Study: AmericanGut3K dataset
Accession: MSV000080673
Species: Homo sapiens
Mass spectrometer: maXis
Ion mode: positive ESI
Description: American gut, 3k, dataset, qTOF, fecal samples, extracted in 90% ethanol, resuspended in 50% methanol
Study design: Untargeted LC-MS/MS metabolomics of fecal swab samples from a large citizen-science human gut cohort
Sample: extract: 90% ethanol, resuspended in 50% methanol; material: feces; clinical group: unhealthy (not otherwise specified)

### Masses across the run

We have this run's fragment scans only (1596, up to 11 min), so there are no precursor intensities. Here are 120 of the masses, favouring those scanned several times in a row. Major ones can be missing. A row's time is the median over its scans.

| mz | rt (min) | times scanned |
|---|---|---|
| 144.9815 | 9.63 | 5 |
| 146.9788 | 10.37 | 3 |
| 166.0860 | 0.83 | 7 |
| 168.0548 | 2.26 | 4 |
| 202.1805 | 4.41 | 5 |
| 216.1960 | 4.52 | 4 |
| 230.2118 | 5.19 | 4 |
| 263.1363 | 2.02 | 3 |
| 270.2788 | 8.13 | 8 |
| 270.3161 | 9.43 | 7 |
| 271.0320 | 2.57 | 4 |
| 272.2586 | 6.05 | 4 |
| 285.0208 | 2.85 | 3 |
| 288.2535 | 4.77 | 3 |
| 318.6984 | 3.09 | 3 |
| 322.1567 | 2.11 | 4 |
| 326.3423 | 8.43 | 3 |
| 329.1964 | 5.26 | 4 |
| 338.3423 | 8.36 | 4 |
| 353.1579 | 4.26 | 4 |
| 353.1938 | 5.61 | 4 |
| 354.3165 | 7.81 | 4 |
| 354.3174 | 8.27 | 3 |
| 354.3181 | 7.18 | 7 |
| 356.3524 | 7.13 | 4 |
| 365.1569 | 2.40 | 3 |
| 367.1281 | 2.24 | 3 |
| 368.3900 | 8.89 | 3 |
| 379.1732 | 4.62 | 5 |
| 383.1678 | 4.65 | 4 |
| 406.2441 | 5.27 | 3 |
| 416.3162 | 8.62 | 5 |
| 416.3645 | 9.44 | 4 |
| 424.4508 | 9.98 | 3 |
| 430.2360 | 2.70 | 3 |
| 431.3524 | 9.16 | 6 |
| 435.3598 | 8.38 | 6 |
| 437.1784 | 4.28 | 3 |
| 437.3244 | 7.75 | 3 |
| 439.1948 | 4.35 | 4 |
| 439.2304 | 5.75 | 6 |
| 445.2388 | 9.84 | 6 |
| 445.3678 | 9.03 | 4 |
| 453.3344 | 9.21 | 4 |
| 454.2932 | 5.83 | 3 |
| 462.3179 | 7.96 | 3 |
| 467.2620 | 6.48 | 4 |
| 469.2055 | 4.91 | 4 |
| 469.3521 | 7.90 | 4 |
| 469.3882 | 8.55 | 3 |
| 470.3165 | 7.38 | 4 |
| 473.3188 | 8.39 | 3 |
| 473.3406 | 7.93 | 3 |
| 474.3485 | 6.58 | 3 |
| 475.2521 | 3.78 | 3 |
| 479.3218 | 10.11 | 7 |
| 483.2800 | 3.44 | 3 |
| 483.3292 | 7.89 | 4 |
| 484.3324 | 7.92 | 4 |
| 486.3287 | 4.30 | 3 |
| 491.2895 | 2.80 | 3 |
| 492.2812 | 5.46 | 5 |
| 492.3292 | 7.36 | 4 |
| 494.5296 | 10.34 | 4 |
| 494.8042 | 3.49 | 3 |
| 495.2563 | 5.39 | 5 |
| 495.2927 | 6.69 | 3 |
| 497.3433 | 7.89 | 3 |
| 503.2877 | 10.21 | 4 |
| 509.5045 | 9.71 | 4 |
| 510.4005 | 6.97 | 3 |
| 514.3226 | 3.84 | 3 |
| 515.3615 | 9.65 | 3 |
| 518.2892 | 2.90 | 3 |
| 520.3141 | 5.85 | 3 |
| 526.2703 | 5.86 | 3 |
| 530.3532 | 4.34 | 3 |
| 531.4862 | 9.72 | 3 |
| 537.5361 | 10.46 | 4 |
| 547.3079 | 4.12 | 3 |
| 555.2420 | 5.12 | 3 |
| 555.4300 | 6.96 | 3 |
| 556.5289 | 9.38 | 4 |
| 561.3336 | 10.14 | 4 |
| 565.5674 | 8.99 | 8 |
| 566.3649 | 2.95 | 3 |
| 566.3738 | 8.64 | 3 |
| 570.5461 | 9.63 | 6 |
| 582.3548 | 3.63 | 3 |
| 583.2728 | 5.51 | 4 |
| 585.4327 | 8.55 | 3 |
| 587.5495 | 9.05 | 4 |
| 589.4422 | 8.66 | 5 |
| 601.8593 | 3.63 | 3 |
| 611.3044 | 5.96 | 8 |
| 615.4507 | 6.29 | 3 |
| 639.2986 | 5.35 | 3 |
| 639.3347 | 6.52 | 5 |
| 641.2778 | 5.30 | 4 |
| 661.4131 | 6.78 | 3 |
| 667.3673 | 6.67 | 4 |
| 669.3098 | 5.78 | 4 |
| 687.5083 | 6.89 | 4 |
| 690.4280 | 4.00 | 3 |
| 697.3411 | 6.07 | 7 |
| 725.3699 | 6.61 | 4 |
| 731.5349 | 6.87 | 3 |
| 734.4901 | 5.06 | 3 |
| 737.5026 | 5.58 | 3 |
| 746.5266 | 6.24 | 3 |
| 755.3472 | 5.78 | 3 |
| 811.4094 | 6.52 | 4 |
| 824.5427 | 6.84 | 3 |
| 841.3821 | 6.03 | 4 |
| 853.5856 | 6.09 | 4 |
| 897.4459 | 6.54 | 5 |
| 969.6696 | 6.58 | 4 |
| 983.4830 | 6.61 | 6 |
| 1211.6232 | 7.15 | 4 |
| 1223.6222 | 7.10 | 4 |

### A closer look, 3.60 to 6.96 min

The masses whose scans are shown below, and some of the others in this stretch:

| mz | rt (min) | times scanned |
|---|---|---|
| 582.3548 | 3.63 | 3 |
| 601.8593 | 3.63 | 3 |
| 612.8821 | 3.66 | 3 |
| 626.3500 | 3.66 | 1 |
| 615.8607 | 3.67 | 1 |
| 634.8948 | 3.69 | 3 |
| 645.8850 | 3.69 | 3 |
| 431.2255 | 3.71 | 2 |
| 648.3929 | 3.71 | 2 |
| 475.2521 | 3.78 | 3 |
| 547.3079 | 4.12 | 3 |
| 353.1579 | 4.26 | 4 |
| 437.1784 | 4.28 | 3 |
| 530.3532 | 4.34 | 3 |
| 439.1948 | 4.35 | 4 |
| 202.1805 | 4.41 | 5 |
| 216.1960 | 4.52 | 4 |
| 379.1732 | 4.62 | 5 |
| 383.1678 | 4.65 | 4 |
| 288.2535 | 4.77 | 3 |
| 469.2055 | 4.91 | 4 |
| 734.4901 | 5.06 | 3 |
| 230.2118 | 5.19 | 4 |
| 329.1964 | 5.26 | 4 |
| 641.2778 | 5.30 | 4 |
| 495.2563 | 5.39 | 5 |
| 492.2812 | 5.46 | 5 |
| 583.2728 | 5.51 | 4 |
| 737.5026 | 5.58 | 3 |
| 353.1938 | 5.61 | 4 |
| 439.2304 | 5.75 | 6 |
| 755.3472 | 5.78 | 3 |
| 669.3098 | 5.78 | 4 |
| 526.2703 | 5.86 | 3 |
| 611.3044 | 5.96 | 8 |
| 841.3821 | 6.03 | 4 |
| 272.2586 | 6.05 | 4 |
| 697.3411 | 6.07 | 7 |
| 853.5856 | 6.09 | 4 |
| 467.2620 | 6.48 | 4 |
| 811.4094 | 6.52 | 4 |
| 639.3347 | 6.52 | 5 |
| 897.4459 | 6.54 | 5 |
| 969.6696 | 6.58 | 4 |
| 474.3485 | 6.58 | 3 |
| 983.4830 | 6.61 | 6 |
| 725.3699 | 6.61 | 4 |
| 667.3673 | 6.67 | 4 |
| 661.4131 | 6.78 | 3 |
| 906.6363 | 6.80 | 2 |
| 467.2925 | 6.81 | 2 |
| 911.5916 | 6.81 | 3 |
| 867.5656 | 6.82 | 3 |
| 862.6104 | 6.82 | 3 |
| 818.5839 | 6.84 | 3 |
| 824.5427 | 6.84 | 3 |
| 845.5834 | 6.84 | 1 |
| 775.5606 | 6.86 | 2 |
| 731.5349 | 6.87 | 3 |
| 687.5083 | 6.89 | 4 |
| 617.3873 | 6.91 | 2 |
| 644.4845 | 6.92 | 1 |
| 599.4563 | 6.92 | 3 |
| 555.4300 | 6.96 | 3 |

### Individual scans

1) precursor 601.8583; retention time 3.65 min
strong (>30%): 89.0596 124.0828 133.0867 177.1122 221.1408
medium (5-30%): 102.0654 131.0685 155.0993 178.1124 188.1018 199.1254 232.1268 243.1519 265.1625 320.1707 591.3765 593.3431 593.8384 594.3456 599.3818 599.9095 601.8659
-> Low-mass fragments fit 102.0654 C3H8N3O+, 89.0596 C4H9O2+. Possible markers: 89.0596 (polyethylene glycol unit).

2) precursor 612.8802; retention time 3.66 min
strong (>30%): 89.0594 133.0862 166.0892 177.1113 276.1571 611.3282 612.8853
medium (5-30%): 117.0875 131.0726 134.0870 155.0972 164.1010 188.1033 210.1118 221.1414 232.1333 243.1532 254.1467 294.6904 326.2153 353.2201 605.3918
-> Low-mass fragments fit 133.0862 C6H13O3+, 89.0594 C4H9O2+. Possible markers: 133.0862 (polyethylene glycol unit), 89.0594 (polyethylene glycol unit).

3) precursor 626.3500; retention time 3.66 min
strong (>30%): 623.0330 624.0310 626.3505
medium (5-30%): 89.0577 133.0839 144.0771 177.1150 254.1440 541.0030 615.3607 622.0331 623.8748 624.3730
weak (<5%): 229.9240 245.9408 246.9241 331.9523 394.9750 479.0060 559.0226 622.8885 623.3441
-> Ion formula probably C30H53NNaO11+. This ion alone may not settle the call. Much of the strong signal is not assigned to this ion.

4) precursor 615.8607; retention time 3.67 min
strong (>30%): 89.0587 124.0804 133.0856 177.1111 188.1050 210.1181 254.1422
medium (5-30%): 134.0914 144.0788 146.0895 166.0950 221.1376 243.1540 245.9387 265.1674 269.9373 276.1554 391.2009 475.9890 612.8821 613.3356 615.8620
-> Low-mass fragments fit 89.0587 C4H9O2+. Possible markers: 89.0587 (polyethylene glycol unit).

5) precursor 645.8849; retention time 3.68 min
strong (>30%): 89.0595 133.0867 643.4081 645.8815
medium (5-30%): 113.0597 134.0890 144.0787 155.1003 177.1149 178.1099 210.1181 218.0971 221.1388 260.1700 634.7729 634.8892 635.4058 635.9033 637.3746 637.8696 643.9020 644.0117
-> Low-mass fragments fit 133.0867 C6H13O3+, 113.0597 C6H9O2+, 89.0595 C4H9O2+. Possible markers: 133.0867 (polyethylene glycol unit), 89.0595 (polyethylene glycol unit).

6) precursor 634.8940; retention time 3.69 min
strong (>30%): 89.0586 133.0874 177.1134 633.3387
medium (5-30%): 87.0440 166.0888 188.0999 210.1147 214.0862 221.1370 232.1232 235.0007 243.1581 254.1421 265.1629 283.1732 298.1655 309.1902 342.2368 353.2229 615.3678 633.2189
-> Low-mass fragments fit 89.0586 C4H9O2+, 87.0440 C4H7O2+. Possible markers: 89.0586 (polyethylene glycol unit).

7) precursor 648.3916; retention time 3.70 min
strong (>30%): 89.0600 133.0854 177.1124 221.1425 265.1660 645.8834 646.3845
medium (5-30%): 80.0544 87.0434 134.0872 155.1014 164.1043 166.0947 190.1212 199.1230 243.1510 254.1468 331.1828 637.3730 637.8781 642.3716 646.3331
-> Ion formula probably C32H58NO12+. A better scan would help confirm this.

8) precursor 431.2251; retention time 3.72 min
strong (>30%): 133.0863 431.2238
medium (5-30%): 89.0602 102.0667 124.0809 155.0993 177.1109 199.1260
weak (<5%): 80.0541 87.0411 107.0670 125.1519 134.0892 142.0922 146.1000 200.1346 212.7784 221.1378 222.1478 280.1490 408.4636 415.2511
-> Likely formula C19H36O9 ([M+Na]+, ion C19H36NaO9+). This ion alone may not settle the call. Estimated probability 0.84.
Fragment ions:
  431.2238 C19H36NaO9+ precursor
  221.1378 C10H21O5+
  177.1109 C8H17O4+
  133.0863 C6H13O3+
  89.0602 C4H9O2+

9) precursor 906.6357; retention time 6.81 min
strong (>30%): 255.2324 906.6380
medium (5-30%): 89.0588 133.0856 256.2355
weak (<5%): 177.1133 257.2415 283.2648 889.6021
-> [M+NH4]+ of C44H88O17; probably CCCCCCCCCCCCCC(=O)OCCOCCOCCOCCOCCOCCOCCOCCOCCOCCOCCOCCOCCOCCOCCO or a near isomer. Estimated probability 0.78. Class: Fatty Acyls.
Fragment ions:
  906.6380 C44H92NO17+ precursor
  255.2324 C16H31O2+
  133.0856 C6H13O3+
  89.0588 C4H9O2+

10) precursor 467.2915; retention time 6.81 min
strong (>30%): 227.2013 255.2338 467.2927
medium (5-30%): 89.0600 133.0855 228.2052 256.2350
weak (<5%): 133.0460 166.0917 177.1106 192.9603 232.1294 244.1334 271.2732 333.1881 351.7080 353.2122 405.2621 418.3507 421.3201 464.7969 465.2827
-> Ion formula probably C31H40NaO2+. A better scan would help confirm this.

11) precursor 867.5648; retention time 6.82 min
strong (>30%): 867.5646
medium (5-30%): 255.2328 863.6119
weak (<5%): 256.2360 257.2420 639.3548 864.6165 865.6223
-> Ion formula probably C42H84NaO16+. This ion alone may not settle the call.

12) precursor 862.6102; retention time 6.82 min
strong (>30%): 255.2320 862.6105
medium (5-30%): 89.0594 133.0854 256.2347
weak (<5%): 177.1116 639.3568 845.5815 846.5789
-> [M+NH4]+ of C42H84O16; probably CCCCCCCCCCCCCC(=O)OCCOCCOCCOCCOCCOCCOCCOCCOCCOCCOCCOCCOCCOCCO or a near isomer. Estimated probability 0.78. Class: Fatty Acyls.
Fragment ions:
  862.6105 C42H88NO16+ precursor
  255.2320 C16H31O2+
  133.0854 C6H13O3+
  89.0594 C4H9O2+

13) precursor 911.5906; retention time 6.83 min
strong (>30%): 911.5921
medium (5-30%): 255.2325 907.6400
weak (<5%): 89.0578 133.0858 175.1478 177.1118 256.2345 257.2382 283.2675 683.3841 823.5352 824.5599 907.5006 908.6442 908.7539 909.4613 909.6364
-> Elutes with scan 9, and together they fit one molecule, C44H88O17, as [M+NH4]+ there and [M+Na]+ here. [M+Na]+ of C44H88O17; probably CCCCCCCCCCCCCC(=O)OCCOCCOCCOCCOCCOCCOCCOCCOCCOCCOCCOCCOCCOCCOCCO or a near isomer.

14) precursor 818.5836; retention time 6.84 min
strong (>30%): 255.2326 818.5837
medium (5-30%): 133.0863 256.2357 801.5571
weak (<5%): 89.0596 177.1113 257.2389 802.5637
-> [M+NH4]+ of C40H80O15; probably CCCCCCCCCCCCCC(=O)OCCOCCOCCOCCOCCOCCOCCOCCOCCOCCOCCOCCOCCO or a near isomer. Estimated probability 0.78. Class: Fatty Acyls.
Fragment ions:
  818.5837 C40H84NO15+ precursor
  801.5571 C40H81O15+ loss of NH3
  255.2326 C16H31O2+
  133.0863 C6H13O3+

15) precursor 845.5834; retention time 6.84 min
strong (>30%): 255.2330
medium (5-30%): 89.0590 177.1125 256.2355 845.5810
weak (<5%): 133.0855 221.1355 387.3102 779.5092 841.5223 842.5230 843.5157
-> Comes out with scan 12, and the two masses fit one molecule, C42H84O16, as [M+NH4]+ there and [M+H]+ here. So this ion is probably C42H85O16+.

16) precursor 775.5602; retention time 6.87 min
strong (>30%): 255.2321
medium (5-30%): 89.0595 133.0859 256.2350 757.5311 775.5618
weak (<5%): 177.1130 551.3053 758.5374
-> Ion formula probably C39H81O14+. What was isolated is the M+2 isotope of that ion. Estimated probability 0.66.

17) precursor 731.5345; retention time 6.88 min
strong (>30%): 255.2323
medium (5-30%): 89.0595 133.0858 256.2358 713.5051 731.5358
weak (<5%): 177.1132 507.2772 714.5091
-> Ion formula probably C37H77O13+. What was isolated is the M+2 isotope of that ion. Estimated probability 0.60.

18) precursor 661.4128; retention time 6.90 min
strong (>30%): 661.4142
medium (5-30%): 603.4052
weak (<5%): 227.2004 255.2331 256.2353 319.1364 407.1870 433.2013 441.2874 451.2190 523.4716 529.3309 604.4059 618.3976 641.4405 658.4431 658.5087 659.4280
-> Likely formula C32H62O12 ([M+Na]+, ion C32H62NaO12+). A better scan would help confirm this. Estimated probability 0.89.
Structure candidates for C32H62O12 [M+Na]+, most likely first:
  CCCCCCCCCCCCCC(=O)OCCOCCOCCOCCOCCOCCOCCOCCOCC(=O)O (in silico), p=0.17
  other, p=0.83
Fragment ions:
  661.4142 C32H62NaO12+ precursor
  529.3309 C26H50NaO9+
  451.2190 C20H35O11+
  433.2013 C18H34NaO10+
  407.1870 C16H32NaO10+
  227.2004 C14H27O2+

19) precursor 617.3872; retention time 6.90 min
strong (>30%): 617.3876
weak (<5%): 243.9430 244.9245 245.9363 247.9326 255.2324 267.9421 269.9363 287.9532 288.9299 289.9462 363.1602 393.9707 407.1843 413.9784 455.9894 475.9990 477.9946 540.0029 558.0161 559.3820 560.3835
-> Ion formula probably C30H58NaO11+. A better scan would help confirm this.

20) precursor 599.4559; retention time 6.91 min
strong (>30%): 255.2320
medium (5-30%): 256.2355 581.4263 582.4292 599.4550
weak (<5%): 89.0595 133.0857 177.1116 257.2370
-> Ion formula probably C31H65O10+. What was isolated is the M+2 isotope of that ion. Estimated probability 0.64.

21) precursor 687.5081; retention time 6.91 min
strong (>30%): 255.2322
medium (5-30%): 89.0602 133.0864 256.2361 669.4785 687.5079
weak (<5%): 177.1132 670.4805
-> Ion formula probably C35H73O12+. What was isolated is the M+2 isotope of that ion. Estimated probability 0.66.

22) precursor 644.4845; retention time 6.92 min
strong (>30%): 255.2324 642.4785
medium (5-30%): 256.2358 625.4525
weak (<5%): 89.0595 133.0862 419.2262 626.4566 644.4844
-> Ion formula probably C34H71KNO7+. This ion alone may not settle the call. Estimated probability 0.58.
Fragment ions:
  255.2324 C16H31O2+

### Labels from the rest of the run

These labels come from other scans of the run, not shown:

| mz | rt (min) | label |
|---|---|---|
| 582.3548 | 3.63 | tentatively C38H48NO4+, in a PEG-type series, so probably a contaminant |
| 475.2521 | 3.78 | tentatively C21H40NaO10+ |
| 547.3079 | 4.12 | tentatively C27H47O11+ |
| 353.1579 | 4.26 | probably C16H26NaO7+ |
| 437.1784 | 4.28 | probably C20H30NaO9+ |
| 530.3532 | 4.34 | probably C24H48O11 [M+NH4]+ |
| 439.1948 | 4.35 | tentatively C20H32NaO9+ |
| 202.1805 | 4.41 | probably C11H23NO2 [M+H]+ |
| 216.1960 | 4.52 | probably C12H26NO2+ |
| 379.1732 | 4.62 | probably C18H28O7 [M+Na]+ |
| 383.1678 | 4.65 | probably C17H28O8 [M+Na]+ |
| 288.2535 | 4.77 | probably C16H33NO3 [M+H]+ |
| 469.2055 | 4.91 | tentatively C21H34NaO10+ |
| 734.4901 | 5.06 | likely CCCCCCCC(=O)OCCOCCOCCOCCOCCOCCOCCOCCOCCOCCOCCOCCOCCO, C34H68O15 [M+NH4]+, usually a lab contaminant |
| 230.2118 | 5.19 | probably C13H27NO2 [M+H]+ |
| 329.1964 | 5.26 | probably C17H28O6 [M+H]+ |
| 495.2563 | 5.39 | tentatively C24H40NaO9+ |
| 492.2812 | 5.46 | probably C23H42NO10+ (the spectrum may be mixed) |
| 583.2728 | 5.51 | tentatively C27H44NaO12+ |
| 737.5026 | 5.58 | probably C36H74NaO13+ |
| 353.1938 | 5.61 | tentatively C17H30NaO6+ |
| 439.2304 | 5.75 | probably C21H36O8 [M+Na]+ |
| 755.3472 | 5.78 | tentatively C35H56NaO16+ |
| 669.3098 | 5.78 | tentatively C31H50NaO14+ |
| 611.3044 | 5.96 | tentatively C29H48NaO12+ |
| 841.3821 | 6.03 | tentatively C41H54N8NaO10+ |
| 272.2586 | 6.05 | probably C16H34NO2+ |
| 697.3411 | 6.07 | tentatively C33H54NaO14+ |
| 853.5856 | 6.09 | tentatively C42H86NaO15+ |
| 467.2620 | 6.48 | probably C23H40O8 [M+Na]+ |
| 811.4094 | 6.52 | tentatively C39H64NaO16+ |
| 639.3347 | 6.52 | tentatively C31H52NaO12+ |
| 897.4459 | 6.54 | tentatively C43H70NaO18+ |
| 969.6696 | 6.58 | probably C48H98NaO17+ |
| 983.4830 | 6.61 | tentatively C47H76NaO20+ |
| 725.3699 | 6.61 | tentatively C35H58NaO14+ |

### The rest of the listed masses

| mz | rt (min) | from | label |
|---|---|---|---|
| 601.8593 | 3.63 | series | probably a PEG-type polymer or detergent, one of a series 44.026 Da apart in neutral mass |
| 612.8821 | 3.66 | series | probably a PEG-type polymer or detergent, one of a series 44.026 Da apart in neutral mass |
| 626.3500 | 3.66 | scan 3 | tentatively C30H53NNaO11+ (the spectrum may be mixed) |
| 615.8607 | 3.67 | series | probably a PEG-type polymer or detergent, one of a series 44.026 Da apart in neutral mass |
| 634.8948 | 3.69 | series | probably a PEG-type polymer or detergent, one of a series 44.026 Da apart in neutral mass |
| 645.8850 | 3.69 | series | probably a PEG-type polymer or detergent, one of a series 44.026 Da apart in neutral mass |
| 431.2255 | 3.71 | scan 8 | probably C19H36O9 [M+Na]+ |
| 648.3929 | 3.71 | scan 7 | tentatively C32H58NO12+, in a PEG-type series, so probably a contaminant |
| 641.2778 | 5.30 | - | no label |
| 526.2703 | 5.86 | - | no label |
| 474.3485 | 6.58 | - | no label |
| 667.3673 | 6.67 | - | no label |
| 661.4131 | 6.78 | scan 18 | probably C32H62O12 [M+Na]+ |
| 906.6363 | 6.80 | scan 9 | likely CCCCCCCCCCCCCC(=O)OCCOCCOCCOCCOCCOCCOCCOCCOCCOCCOCCOCCOCCOCCOCCO or an isomer, C44H88O17 [M+NH4]+, usually a lab contaminant |
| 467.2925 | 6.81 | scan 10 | tentatively C31H40NaO2+, in a PEG-type series, so probably a contaminant |
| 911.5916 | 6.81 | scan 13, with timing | probably [M+Na]+ of the molecule that gives 906.6363 (C44H88O17), usually a lab contaminant |
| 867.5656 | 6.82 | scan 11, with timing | probably [M+Na]+ of the molecule that gives 862.6104 (C42H84O16), usually a lab contaminant |
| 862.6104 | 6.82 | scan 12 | likely CCCCCCCCCCCCCC(=O)OCCOCCOCCOCCOCCOCCOCCOCCOCCOCCOCCOCCOCCOCCO or an isomer, C42H84O16 [M+NH4]+, usually a lab contaminant |
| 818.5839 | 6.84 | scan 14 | likely CCCCCCCCCCCCCC(=O)OCCOCCOCCOCCOCCOCCOCCOCCOCCOCCOCCOCCOCCO or an isomer, C40H80O15 [M+NH4]+, usually a lab contaminant |
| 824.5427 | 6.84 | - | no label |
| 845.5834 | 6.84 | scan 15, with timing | probably [M+H]+ of the molecule that gives 862.6104 (C42H84O16), usually a lab contaminant |
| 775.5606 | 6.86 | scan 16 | perhaps an isotope peak of C39H81O14+ |
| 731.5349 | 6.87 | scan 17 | perhaps an isotope peak of C37H77O13+ |
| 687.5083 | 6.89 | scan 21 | perhaps an isotope peak of C35H73O12+ |
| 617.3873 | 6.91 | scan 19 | tentatively C30H58NaO11+ |
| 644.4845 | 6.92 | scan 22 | tentatively C34H71KNO7+ |
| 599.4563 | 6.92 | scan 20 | perhaps an isotope peak of C31H65O10+ |
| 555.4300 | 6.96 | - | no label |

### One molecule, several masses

- At 6.80 min, 2 masses probably come from one molecule, likely CCCCCCCCCCCCCC(=O)OCCOCCOCCOCCOCCOCCOCCOCCOCCOCCOCCOCCOCCOCCOCCO or an isomer (C44H88O17), usually a lab contaminant: 906.6363 [M+NH4]+ and 911.5916 [M+Na]+.
- At 6.82 min, 3 masses probably come from one molecule, likely CCCCCCCCCCCCCC(=O)OCCOCCOCCOCCOCCOCCOCCOCCOCCOCCOCCOCCOCCOCCO or an isomer (C42H84O16), usually a lab contaminant: 862.6104 [M+NH4]+, 845.5834 [M+H]+ and 867.5656 [M+Na]+.